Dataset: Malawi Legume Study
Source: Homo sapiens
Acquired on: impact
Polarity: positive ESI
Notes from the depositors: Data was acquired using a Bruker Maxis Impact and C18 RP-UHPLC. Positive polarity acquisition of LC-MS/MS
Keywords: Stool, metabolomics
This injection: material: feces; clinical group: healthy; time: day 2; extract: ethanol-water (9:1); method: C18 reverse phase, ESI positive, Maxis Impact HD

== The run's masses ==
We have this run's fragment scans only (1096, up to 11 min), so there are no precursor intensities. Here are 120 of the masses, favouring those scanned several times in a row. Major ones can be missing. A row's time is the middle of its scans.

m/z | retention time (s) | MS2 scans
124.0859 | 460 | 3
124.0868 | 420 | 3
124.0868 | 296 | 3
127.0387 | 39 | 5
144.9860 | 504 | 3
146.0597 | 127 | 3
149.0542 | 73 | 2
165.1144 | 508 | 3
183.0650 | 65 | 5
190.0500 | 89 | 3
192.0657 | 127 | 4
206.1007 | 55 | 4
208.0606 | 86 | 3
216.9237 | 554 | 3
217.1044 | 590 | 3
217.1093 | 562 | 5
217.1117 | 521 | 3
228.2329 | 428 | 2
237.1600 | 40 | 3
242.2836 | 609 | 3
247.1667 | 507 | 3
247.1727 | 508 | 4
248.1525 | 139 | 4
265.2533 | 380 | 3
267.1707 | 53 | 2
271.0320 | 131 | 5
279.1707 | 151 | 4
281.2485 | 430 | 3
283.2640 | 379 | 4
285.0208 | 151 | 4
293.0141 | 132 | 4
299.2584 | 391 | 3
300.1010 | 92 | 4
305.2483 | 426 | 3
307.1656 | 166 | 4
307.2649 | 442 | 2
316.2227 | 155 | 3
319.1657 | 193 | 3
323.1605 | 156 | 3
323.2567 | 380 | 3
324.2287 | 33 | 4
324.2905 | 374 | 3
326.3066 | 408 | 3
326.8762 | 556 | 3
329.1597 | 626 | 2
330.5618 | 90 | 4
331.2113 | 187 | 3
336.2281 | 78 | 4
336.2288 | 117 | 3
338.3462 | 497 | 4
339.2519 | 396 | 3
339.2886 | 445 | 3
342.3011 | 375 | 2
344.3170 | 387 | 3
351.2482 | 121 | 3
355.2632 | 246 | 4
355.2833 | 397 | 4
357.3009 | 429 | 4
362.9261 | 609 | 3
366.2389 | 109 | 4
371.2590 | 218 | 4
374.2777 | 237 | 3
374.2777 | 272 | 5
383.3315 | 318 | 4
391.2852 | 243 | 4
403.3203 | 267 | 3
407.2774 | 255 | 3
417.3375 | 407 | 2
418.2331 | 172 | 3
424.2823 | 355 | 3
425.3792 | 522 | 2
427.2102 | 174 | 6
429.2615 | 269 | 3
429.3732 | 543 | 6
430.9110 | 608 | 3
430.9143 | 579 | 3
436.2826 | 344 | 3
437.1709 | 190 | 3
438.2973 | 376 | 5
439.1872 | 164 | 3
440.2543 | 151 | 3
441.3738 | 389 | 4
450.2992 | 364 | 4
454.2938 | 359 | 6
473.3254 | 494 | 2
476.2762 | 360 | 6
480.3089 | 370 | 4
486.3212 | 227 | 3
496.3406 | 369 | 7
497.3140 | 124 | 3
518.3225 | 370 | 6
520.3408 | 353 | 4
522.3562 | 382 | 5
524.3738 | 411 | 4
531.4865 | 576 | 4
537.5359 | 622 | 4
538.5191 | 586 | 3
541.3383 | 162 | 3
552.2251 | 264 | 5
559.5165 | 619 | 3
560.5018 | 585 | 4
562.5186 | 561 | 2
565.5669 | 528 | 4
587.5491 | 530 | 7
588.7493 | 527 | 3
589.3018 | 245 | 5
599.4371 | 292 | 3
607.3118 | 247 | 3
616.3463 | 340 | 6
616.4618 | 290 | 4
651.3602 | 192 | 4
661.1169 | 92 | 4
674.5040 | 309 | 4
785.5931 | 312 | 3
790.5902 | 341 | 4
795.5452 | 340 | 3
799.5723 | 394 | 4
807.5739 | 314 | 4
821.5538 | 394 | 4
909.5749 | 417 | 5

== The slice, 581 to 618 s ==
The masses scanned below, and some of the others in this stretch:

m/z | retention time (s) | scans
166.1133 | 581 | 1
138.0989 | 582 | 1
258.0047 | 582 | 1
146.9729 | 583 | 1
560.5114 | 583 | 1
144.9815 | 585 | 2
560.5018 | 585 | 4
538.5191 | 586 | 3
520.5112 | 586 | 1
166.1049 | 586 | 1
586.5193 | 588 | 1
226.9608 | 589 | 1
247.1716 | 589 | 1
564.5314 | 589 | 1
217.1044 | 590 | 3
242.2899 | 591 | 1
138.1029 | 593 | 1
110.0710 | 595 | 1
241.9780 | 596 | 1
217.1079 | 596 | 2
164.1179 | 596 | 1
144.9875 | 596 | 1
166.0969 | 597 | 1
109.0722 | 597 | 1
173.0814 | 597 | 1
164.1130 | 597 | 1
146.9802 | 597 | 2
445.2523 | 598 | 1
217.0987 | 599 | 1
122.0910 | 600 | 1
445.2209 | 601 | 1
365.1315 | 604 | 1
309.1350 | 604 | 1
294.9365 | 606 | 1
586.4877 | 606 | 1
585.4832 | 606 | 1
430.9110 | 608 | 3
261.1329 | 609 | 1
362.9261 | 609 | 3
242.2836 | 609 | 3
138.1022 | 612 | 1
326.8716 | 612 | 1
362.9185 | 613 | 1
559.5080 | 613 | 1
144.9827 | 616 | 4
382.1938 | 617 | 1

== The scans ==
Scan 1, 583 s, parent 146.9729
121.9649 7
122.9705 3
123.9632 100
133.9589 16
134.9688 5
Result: Reads as inorganic or metal-containing ion. Confidence 0.80.

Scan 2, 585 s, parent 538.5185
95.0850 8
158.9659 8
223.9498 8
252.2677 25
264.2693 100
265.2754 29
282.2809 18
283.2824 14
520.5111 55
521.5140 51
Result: The fragments point to ceramide: Cer 18:1;O2/16:0, C34H67NO3, [M+H]+.
Peak formulas, by exact mass:
520.5111 C34H66NO2+ loss of H2O
264.2693 C18H34N+
252.2677 C17H34N+
95.0850 C7H11+

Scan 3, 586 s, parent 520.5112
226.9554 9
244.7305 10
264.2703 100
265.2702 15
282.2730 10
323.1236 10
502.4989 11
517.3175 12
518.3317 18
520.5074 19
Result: Elutes with scan 2, and the two masses fit one molecule, C34H67NO3, as [M+H]+ there and [M+H-H2O]+ here. That would make the ion C34H66NO2+.

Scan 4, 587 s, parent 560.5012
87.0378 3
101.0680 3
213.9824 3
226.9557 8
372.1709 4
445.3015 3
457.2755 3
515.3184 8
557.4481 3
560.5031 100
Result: Appears at about the same time as scan 2, and the two masses fit one molecule, C34H67NO3, as [M+H]+ there and [M+Na]+ here. Without that clue: Best ion formula, uncertain: C36H66NO3+. A better scan would help confirm this.

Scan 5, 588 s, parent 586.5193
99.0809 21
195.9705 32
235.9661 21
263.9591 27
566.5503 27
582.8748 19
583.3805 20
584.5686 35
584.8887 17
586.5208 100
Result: Best ion formula, uncertain: C36H69NNaO3+. Another ion of the same compound would help confirm this. Some main peaks are unassigned, so the spectrum may be mixed.

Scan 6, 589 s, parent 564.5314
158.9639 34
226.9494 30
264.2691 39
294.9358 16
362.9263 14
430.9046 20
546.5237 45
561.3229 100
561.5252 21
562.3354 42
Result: Ion formula C36H70NO3+; adduct and structure open. A better scan would help confirm this. Some main peaks are unassigned, so the spectrum may be mixed.

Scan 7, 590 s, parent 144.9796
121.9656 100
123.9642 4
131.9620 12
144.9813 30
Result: Reads as inorganic or metal-containing ion. Confidence 0.80.

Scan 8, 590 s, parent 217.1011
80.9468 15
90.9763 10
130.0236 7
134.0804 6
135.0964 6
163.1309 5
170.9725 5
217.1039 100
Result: Reads as inorganic or metal-containing ion. A better scan would help confirm this. Confidence 0.71.

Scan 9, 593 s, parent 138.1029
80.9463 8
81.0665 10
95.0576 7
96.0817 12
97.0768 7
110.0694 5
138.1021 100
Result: Best ion formula, uncertain: C7H12N3+.

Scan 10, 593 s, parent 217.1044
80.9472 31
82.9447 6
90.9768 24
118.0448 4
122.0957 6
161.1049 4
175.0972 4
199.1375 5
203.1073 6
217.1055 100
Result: Reads as inorganic or metal-containing ion. Confidence 0.80.

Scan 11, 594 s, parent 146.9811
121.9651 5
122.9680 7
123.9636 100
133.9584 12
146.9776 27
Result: Reads as inorganic or metal-containing ion. Confidence 0.80.

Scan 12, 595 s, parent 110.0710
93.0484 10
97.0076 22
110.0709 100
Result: Ion formula C5H8N3+; adduct and structure open. A better scan would help confirm this.

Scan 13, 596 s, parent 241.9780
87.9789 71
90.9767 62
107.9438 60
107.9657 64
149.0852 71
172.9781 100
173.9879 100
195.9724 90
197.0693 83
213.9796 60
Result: Best ion formula, uncertain: C10H6Cl2NO2+. A better scan would help confirm this.

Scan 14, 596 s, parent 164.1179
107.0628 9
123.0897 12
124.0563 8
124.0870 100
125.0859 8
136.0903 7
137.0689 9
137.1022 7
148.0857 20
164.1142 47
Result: Ion C9H14N3+, likely [M+H]+ of C9H13N3; structure open. A better scan would help confirm this. Confidence 0.75.
Peak formulas, by exact mass:
148.0857 C8H10N3+ loss of CH4
124.0870 C6H10N3+ loss of C3H4

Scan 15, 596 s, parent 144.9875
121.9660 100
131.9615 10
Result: Reads as inorganic or metal-containing ion. Confidence 0.80.

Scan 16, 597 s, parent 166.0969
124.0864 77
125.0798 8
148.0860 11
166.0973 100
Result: Ion C8H12N3O+, likely [M+H]+ of C8H11N3O; structure open. Confidence 0.87.
Peak formulas, by exact mass:
166.0973 precursor
148.0860 C8H10N3+ loss of H2O
124.0864 C6H10N3+ loss of C2H2O
Structure candidates for C8H11N3O [M+H]+, most likely first:
CC(=O)Nc1ccc(C)c(N)n1 (in silico): 0.08
CC(=O)Nc1cc(C)cc(N)n1 (in silico): 0.04
CC(=O)Nc1nc(N)ccc1C (in silico): 0.03
none of these: 0.85

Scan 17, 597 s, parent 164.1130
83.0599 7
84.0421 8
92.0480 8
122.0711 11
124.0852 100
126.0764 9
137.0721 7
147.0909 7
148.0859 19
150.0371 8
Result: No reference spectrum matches. Formula: undetermined.

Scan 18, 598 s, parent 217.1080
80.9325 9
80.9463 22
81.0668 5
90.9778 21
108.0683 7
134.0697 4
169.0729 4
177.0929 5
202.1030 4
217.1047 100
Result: Reads as inorganic or metal-containing ion. A better scan would help confirm this. Confidence 0.78.

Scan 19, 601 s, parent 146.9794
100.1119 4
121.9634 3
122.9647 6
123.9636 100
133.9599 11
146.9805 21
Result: Reads as inorganic or metal-containing ion. Confidence 0.80.

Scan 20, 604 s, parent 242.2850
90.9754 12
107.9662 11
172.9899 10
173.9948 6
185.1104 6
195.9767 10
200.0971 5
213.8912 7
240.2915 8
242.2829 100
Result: Best ion formula, uncertain: C16H36N+. A better scan would help confirm this.

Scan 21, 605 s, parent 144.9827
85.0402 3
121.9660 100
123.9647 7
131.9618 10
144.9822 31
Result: Reads as inorganic or metal-containing ion. Confidence 0.80.

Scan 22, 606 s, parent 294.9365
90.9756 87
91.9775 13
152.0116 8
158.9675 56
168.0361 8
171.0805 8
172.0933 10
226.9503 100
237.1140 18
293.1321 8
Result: Reads as salt cluster ion. A better scan would help confirm this. Confidence 0.92.

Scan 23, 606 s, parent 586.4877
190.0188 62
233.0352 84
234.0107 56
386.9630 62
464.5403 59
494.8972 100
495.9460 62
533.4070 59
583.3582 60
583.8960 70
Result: Best ion formula, uncertain: C36H66NaO4+. The selected precursor is its M+1 isotope peak.

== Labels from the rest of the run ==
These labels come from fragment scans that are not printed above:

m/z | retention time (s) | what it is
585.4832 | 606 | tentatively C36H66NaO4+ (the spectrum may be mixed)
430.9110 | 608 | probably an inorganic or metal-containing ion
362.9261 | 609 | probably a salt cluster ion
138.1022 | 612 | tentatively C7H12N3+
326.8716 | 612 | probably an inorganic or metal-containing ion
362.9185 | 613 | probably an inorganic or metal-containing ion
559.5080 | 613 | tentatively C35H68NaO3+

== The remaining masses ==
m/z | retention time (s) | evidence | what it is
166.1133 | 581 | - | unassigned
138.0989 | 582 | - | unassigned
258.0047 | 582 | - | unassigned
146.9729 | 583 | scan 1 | probably an inorganic or metal-containing ion
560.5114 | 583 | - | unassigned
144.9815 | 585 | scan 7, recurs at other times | probably an inorganic or metal-containing ion (perhaps background, or a peak's tail)
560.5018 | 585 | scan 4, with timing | tentatively C36H66NO3+, though it may just be [M+Na]+ of the molecule that gives 538.5191 (Cer 18:1;O2/16:0)
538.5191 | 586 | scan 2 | Cer 18:1;O2/16:0, C34H67NO3 [M+H]+
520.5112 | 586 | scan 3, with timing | probably [M+H-H2O]+ of the molecule that gives 538.5191 (Cer 18:1;O2/16:0)
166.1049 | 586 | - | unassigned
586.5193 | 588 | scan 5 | tentatively C36H69NNaO3+ (the spectrum may be mixed)
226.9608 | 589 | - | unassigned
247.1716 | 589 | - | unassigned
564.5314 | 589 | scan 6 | probably C36H70NO3+ (the spectrum may be mixed)
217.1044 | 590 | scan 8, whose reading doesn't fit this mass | unassigned
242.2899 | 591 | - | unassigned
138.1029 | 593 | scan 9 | tentatively C7H12N3+
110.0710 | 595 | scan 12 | probably C5H8N3+
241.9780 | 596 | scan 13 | tentatively C10H6Cl2NO2+
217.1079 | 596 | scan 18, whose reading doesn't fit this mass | unassigned
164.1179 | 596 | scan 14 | probably C9H13N3 [M+H]+
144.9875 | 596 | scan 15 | probably an inorganic or metal-containing ion
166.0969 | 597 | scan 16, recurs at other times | probably C8H11N3O [M+H]+ (perhaps background, or a peak's tail)
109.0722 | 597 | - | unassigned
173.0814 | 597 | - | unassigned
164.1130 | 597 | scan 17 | unassigned
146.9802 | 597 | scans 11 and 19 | probably an inorganic or metal-containing ion
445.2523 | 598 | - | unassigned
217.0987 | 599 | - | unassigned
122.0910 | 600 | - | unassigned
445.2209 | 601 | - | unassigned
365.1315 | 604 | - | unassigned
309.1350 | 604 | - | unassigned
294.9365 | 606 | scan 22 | probably a salt cluster ion
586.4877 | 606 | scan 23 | perhaps an isotope peak of C36H66NaO4+
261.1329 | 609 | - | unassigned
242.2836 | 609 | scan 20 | tentatively C16H36N+
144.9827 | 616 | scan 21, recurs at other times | probably an inorganic or metal-containing ion (perhaps background, or a peak's tail)
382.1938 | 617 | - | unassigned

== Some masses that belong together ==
- At 586 s, 2 masses probably come from one molecule, Cer 18:1;O2/16:0 (C34H67NO3): 538.5191 [M+H]+ and 520.5112 [M+H-H2O]+.